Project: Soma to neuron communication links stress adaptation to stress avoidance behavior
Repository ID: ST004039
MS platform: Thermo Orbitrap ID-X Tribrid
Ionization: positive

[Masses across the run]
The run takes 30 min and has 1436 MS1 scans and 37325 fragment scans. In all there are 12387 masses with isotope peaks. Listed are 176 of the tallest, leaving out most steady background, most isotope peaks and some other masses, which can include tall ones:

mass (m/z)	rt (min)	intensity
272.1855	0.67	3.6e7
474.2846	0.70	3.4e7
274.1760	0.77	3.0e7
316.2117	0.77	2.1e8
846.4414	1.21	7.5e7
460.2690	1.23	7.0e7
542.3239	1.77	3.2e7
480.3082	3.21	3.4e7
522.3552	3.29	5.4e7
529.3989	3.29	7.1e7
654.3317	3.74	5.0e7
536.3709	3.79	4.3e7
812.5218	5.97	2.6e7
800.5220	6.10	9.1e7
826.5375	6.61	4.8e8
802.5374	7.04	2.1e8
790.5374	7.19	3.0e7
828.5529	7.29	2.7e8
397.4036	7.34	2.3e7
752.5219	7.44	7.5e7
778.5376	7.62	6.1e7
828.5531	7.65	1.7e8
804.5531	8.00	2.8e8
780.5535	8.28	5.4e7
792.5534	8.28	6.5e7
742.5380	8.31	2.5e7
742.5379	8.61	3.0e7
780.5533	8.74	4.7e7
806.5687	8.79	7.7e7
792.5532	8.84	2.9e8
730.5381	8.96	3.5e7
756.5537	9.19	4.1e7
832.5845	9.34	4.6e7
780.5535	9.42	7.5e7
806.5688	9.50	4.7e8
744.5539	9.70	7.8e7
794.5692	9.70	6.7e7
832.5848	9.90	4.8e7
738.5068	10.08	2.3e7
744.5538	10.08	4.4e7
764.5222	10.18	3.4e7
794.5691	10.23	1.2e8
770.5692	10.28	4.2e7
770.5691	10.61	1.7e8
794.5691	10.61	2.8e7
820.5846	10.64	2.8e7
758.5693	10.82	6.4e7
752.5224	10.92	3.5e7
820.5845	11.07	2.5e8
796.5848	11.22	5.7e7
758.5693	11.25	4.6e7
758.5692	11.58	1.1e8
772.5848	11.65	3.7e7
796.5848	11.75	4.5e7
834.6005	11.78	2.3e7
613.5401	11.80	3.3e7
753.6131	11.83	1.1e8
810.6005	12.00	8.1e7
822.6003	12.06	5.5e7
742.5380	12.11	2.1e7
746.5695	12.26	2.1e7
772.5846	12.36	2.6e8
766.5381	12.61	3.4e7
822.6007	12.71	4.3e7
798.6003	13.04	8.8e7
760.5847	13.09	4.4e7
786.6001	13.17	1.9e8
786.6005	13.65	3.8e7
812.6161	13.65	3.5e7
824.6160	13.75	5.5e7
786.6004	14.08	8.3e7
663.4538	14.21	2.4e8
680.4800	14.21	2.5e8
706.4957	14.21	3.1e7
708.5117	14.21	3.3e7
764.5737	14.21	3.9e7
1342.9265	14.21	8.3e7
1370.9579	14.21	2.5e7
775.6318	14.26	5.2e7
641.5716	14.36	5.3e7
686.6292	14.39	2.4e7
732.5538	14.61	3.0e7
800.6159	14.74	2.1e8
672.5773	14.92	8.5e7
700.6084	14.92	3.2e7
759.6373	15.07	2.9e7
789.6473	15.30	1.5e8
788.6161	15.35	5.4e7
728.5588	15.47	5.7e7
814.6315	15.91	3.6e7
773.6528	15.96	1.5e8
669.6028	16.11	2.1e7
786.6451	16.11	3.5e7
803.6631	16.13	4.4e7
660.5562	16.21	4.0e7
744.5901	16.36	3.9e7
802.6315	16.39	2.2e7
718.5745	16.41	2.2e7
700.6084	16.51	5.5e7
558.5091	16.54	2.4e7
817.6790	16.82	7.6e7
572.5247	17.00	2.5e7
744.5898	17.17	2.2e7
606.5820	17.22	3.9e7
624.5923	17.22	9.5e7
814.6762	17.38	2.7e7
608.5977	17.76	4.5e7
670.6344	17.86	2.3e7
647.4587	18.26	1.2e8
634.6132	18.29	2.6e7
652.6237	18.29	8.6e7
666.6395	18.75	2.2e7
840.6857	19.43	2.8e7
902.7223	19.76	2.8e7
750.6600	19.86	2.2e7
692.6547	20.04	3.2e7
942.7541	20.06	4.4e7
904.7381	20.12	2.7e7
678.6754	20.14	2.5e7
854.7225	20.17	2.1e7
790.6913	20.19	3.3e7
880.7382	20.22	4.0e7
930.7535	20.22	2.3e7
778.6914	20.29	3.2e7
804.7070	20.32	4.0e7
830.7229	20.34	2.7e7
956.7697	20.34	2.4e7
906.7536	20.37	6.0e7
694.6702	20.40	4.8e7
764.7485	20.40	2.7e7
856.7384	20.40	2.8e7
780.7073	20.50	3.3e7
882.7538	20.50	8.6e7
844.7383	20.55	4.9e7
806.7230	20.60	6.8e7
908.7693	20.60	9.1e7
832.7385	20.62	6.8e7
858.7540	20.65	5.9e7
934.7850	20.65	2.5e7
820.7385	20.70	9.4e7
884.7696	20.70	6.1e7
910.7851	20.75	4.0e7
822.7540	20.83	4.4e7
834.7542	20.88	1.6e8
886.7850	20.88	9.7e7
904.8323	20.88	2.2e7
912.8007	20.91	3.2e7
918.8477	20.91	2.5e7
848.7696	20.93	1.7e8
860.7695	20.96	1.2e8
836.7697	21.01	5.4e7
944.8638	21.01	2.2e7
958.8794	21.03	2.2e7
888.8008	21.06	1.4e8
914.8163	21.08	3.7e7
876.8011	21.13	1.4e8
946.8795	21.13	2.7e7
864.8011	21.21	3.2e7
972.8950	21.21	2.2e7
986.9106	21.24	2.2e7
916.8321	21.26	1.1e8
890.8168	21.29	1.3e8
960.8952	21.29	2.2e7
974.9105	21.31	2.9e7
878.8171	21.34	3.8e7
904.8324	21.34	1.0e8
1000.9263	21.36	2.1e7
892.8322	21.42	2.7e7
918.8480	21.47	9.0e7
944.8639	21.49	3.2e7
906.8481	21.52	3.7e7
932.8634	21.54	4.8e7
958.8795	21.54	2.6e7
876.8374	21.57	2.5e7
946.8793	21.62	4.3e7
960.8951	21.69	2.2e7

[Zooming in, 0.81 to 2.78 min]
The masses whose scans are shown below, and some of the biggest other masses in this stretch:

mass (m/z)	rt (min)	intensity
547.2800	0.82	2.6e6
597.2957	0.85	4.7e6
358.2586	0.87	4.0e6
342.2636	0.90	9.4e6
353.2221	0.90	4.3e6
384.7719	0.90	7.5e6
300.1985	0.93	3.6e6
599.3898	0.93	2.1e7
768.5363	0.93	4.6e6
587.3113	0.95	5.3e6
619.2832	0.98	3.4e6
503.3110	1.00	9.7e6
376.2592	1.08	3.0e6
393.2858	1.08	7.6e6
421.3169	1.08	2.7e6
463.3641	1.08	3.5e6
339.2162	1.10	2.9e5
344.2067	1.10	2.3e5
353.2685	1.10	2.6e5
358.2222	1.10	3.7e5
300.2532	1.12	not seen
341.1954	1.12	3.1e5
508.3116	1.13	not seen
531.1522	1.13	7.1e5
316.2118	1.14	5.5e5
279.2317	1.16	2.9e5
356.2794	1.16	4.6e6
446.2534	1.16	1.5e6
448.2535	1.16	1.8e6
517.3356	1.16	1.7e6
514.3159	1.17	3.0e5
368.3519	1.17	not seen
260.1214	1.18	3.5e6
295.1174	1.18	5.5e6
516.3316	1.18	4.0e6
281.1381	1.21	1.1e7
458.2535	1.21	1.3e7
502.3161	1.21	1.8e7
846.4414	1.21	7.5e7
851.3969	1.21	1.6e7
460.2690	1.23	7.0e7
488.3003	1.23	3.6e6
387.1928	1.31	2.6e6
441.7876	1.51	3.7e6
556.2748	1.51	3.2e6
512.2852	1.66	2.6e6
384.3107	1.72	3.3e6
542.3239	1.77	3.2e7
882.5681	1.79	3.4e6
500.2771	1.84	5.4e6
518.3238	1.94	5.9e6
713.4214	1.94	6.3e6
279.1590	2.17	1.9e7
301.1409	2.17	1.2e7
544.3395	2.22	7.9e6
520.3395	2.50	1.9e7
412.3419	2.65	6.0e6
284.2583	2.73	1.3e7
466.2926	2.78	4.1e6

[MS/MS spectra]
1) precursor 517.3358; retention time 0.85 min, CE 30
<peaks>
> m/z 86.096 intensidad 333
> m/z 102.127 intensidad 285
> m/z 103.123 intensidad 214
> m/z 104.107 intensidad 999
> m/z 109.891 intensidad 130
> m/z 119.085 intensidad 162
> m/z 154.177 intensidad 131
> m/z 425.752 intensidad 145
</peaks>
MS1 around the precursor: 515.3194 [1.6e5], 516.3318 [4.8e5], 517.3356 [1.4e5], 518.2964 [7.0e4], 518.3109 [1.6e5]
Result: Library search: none. No formula scored well. By mass alone: 119.085 C9H11+, 104.107 C5H14NO+, 103.123 C5H15N2+, 102.127 C6H16N+, 86.096 C5H12N+. Often a marker: 104.107 (choline), 86.096 (leucine or isoleucine immonium); isomers are possible.

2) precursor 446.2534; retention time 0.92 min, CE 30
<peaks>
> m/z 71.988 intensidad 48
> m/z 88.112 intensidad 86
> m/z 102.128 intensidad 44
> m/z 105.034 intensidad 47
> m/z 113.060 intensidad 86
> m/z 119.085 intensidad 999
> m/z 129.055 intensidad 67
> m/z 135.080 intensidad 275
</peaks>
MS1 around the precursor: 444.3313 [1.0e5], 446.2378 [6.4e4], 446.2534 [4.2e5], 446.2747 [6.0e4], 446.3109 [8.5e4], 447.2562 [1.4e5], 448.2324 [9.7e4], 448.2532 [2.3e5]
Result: Likely formula C25H32O6 ([M+NH4]+, ion C25H36NO6+). Estimated probability 0.87.
Fragment ions:
105.034: C7H5O+
113.060: C6H9O2+
119.085: C9H11+
129.055: C6H9O3+
135.080: C9H11O+
Chance of each structure for C25H32O6 [M+NH4]+:
Cc1ccc(C2OC(C(O)CO)C3OC(c4ccc(C)c(C)c4)OC(C)C3O2)cc1C: 0.13
Cc1ccc(C2OC3COC(c4ccc(C(C)C)cc4)OC3C(C(O)CO)O2)cc1C: 0.09
Cc1ccc(C2OCC3OC(c4ccc(C(C)C)cc4)OC(C(O)CO)C3O2)cc1C: 0.05
something else: 0.73

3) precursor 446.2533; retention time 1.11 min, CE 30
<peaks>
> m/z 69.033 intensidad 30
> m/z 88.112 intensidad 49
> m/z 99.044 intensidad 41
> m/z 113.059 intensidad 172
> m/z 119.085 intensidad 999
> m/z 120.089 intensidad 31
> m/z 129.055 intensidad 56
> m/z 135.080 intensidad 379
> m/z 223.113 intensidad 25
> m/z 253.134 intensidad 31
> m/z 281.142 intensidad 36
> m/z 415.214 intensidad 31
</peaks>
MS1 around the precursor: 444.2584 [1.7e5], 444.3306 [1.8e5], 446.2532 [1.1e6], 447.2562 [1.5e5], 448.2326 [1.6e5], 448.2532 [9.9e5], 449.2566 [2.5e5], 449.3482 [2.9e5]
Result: Likely formula C25H32O6 ([M+NH4]+, ion C25H36NO6+). Estimated probability 0.87.
Fragment ions:
99.044: C5H7O2+
113.059: C6H9O2+
119.085: C9H11+
129.055: C6H9O3+
135.080: C9H11O+
Chance of each structure for C25H32O6 [M+NH4]+:
Cc1ccc(C2OC(C(O)CO)C3OC(c4ccc(C)c(C)c4)OC(C)C3O2)cc1C: 0.13
Cc1ccc(C2OC3COC(c4ccc(C(C)C)cc4)OC3C(C(O)CO)O2)cc1C: 0.09
Cc1ccc(C2OCC3OC(c4ccc(C(C)C)cc4)OC(C(O)CO)C3O2)cc1C: 0.05
something else: 0.73

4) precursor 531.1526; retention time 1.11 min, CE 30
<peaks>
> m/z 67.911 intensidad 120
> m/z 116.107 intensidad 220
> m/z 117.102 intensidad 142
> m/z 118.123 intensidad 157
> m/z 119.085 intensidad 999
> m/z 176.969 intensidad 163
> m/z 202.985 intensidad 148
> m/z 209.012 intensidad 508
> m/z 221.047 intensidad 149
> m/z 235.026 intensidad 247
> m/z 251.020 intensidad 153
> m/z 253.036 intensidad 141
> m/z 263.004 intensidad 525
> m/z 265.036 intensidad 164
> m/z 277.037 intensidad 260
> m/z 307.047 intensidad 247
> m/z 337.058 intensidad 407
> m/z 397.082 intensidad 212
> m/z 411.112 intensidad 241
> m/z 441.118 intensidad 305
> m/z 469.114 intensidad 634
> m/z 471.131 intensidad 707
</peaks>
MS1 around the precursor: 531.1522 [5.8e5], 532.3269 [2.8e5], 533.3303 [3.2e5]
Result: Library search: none. No formula scored well. Mass differences fit C2H4O2 to 471.131. By mass alone: 119.085 C9H11+, 117.102 C5H13N2O+, 116.107 C6H14NO+.

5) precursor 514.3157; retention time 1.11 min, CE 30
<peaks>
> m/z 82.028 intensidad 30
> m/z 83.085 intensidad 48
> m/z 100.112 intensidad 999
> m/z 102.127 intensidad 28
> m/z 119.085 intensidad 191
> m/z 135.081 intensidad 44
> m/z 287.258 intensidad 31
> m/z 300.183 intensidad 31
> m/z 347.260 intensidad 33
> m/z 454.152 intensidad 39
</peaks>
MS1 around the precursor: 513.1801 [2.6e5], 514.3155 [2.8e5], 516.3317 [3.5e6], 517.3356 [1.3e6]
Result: Tentative composition C30H44NO6+. Estimated probability 0.81.
Fragment ions:
83.085: C6H11+
100.112: C6H14N+
119.085: C9H11+
135.081: C9H11O+

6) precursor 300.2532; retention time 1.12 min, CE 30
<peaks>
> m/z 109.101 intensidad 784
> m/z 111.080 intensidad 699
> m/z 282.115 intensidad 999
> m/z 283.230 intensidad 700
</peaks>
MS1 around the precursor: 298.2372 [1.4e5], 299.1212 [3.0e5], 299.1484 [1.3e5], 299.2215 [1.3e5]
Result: The ion is C17H34NO3+.

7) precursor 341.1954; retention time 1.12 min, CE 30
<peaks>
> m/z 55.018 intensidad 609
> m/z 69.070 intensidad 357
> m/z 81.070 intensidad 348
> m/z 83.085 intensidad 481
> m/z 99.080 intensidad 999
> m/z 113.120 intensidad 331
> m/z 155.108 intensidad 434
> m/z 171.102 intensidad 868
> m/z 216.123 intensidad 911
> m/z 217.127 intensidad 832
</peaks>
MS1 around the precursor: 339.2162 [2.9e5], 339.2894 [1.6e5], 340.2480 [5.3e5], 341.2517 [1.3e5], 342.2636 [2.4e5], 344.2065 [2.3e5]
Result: Tentative composition C18H29O6+. Estimated probability 0.81.
Fragment ions:
55.018: C3H3O+
69.070: C5H9+
81.070: C6H9+
83.085: C6H11+
99.080: C6H11O+
171.102: C9H15O3+

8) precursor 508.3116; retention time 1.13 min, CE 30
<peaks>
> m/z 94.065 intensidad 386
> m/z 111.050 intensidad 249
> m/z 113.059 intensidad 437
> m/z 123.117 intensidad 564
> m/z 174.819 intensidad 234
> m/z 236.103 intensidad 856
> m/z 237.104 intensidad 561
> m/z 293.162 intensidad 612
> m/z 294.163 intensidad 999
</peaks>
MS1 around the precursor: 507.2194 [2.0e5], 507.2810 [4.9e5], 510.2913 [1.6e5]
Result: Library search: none. No formula scored well. By mass alone: 123.117 C9H15+, 113.059 C6H9O2+, 94.065 C6H8N+.

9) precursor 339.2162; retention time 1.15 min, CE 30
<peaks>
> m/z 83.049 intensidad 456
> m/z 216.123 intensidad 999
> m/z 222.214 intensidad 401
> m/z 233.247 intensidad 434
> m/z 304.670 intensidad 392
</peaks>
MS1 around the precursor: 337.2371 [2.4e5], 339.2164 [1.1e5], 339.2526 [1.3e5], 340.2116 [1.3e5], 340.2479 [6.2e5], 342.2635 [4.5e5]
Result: Tentative composition C19H31O5+. This ion alone may not settle the call. Some main peaks are unassigned, so the spectrum may be mixed. The spectrum may be mixed.

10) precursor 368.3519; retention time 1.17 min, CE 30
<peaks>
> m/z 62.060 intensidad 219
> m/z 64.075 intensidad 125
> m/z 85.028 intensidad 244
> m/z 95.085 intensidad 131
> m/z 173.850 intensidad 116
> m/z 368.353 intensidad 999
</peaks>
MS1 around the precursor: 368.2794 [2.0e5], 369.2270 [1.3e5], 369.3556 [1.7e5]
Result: NAE 21:1, C23H45NO2, [M+H]+; N-acylethanolamine by its class-specific fragments.
Fragment ions:
62.060: C2H8NO+
85.028: C4H5O2+
95.085: C7H11+
368.353: precursor

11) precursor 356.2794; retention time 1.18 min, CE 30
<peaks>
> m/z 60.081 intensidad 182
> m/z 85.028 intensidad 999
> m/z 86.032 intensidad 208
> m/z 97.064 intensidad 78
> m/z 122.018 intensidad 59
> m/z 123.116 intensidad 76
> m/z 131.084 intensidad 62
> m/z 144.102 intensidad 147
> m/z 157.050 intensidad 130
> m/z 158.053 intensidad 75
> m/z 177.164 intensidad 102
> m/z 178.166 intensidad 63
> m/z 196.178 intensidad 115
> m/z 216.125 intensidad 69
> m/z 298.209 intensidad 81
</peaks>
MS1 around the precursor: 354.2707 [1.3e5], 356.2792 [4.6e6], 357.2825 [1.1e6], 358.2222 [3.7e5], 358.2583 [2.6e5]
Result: Likely the lipid CAR 13:1 (C20H38NO4, [M]+). Estimated probability 0.81.
Fragment ions:
60.081: C3H10N+
85.028: C4H5O2+
97.064: C6H9O+
123.116: C9H15+
144.102: C7H14NO2+
157.050: C7H9O4+
177.164: C13H21+

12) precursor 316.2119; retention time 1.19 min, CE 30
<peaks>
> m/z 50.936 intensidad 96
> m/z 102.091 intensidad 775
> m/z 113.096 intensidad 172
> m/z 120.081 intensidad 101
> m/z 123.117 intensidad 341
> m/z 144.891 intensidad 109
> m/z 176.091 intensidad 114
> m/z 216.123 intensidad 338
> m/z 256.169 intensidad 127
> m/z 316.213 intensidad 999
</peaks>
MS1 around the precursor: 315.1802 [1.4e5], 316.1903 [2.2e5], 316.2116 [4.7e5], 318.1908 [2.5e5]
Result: [M+H]+ of C16H29NO5; best candidate, uncertain: COC(=O)CCC(=O)OCCN1C(C)(C)CC(O)CC1(C)C. Estimated probability 0.63.
Fragment ions:
102.091: C5H12NO+
113.096: C7H13O+
120.081: C8H10N+
123.117: C9H15+
176.091: C7H14NO4+
216.123: C10H18NO4+
316.213: precursor
Chance of each structure for C16H29NO5 [M+H]+:
COC(=O)CCC(=O)OCCN1C(C)(C)CC(O)CC1(C)C: 0.63
something else: 0.37

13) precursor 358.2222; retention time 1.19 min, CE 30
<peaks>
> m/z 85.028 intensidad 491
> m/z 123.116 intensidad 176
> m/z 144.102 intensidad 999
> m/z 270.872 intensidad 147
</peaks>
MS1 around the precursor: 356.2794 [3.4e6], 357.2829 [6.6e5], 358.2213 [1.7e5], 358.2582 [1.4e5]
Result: The ion is C18H32NO6+. Estimated probability 0.96. Class: Fatty Acyls.
Fragment ions:
85.028: C4H5O2+
123.116: C9H15+
144.102: C7H14NO2+

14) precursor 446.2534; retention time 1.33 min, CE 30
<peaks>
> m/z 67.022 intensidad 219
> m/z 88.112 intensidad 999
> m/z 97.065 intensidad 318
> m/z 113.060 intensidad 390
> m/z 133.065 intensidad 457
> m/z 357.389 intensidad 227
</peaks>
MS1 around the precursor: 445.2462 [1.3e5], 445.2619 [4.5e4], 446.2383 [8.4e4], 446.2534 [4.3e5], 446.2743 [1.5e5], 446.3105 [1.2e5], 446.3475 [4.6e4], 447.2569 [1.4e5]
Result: The ion is C25H36NO6+. A better scan would help confirm this. Estimated probability 0.98. The spectrum may be mixed.
Fragment ions:
97.065: C6H9O+
113.060: C6H9O2+
133.065: C9H9O+

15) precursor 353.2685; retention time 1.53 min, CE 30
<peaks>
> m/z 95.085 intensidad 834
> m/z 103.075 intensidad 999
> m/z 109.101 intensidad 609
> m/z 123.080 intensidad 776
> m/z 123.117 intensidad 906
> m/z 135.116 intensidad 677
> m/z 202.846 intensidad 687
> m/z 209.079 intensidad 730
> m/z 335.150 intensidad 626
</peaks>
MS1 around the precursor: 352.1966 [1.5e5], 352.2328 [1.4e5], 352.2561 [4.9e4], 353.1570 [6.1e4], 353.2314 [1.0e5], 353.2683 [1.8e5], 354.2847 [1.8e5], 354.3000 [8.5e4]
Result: Tentative composition C21H37O4+. Estimated probability 0.65. The spectrum may be mixed.
Fragment ions:
95.085: C7H11+
103.075: C5H11O2+
109.101: C8H13+
123.080: C8H11O+
123.117: C9H15+
135.116: C10H15+
Chance of each structure for C21H36O4 [M+H]+:
CCC=CC(CC)CC(C)=CC1(CC)CC(CC)C(CC(=O)O)OO1: 0.10
CC(C)(C1CCC(OCC2CO2)CC1)C1CCC(OCC2CO2)CC1: 0.04
something else: 0.86

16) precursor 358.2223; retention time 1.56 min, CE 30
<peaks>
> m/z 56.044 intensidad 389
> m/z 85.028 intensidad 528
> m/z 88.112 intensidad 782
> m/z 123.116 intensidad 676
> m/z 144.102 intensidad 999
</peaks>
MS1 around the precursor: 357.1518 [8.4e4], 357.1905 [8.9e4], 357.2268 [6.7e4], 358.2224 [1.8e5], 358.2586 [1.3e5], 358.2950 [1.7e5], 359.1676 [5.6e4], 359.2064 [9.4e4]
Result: Tentative composition C18H32NO6+. Estimated probability 0.88. The spectrum may be mixed.
Fragment ions:
85.028: C4H5O2+
88.112: C5H14N+
123.116: C9H15+
144.102: C7H14NO2+

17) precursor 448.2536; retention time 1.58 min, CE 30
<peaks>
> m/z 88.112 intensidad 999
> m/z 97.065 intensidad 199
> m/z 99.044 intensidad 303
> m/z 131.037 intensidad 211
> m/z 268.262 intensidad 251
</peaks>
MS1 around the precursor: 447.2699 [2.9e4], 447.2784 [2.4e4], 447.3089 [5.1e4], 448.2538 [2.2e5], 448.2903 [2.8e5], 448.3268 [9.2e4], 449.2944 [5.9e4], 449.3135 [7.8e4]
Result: Tentative composition C21H38NO9+. This ion alone may not settle the call. Estimated probability 0.80. The spectrum may be mixed.
Fragment ions:
88.112: C5H14N+
97.065: C6H9O+
99.044: C5H7O2+
131.037: C8H5NO+•
268.262: C17H34NO+

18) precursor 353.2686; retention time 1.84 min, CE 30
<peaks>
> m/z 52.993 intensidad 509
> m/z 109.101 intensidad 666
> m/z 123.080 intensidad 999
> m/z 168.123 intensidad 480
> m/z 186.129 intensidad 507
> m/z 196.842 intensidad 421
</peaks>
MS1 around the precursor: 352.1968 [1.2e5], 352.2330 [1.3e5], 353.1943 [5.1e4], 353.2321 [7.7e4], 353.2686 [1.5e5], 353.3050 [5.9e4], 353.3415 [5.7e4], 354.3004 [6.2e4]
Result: The ion is C21H37O4+. A better scan would help confirm this. The spectrum may be mixed.

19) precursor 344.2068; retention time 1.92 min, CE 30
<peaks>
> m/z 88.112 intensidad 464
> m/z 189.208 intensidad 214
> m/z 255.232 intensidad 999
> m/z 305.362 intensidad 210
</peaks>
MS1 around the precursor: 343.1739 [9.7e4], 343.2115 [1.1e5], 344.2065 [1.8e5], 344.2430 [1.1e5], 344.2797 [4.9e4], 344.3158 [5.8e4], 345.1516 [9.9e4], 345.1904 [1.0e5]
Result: Tentative composition C17H30NO6+. This ion alone may not settle the call. Some main peaks are unassigned, so the spectrum may be mixed. The spectrum may be mixed.

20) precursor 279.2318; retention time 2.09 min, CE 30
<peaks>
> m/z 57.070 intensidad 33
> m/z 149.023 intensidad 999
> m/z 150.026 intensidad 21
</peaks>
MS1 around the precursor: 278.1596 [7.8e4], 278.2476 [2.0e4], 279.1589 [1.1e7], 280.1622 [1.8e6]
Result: The ion is C18H31O2+. This ion alone may not settle the call. Some main peaks are unassigned, so the spectrum may be mixed. The spectrum may be mixed.

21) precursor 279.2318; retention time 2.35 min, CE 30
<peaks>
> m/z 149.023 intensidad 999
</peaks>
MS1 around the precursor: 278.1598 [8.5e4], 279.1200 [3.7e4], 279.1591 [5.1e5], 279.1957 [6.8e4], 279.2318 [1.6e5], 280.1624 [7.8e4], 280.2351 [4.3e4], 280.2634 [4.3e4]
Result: The ion is C18H31O2+. A better scan would help confirm this. Some main peaks are unassigned, so the spectrum may be mixed. The spectrum may be mixed.

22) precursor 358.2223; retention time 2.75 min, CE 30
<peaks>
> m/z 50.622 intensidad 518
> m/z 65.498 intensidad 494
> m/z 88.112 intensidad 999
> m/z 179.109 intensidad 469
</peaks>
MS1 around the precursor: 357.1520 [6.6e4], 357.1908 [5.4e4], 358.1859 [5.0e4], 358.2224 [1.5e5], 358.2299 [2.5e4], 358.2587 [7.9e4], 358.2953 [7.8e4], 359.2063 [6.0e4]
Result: Tentative composition C18H32NO6+. This ion alone may not settle the call. Some main peaks are unassigned, so the spectrum may be mixed. The spectrum may be mixed.

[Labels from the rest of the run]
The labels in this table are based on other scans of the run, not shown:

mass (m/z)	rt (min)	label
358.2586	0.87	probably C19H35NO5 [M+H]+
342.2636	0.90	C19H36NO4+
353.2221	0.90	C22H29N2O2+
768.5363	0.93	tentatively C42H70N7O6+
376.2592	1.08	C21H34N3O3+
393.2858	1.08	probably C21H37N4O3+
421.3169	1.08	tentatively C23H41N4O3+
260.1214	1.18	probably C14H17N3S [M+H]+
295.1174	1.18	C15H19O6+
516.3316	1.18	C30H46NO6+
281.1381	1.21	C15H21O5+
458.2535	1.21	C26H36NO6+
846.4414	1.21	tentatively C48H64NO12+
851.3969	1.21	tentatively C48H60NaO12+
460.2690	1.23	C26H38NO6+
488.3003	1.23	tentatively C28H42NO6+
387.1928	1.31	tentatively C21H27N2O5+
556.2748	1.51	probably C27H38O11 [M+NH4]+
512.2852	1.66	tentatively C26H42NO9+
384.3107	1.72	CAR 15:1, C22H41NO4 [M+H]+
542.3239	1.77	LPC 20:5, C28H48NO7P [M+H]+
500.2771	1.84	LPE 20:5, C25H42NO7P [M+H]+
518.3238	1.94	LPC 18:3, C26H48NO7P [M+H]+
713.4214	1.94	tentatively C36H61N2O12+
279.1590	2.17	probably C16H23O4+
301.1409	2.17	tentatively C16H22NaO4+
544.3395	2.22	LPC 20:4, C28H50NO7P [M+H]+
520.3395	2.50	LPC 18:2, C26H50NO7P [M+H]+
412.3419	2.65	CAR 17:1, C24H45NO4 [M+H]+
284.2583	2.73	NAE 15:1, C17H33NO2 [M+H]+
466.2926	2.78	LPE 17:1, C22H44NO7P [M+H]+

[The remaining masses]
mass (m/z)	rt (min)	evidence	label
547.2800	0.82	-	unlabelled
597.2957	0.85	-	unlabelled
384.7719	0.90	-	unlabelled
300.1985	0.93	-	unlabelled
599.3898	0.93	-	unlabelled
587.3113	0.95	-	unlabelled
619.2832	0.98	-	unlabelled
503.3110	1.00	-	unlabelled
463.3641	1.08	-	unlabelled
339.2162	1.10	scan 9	tentatively C19H31O5+ (the spectrum may be mixed)
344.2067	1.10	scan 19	tentatively C17H30NO6+ (the spectrum may be mixed)
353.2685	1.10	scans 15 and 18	tentatively C21H37O4+ (the spectrum may be mixed)
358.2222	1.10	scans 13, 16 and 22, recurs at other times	C18H32NO6+ (perhaps background, or a peak's tail)
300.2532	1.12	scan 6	probably C17H34NO3+ (not in the survey scan, so doubtful)
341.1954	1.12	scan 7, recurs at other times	tentatively C18H29O6+ (perhaps background, or a peak's tail)
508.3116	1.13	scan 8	unlabelled
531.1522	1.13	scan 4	unlabelled
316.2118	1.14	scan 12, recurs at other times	tentatively COC(=O)CCC(=O)OCCN1C(C)(C)CC(O)CC1(C)C, C16H29NO5 [M+H]+, usually a lab contaminant (perhaps background, or a peak's tail)
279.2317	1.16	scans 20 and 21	probably C18H31O2+ (the spectrum may be mixed)
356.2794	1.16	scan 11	likely CAR 13:1, C20H38NO4 [M]+
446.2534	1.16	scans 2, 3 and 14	probably C25H32O6 [M+NH4]+
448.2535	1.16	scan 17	tentatively C21H38NO9+ (the spectrum may be mixed)
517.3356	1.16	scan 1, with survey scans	probably an isotope peak of 516.3316
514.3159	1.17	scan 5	tentatively C30H44NO6+
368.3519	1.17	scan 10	NAE 21:1, C23H45NO2 [M+H]+ (not in the survey scan, so doubtful)
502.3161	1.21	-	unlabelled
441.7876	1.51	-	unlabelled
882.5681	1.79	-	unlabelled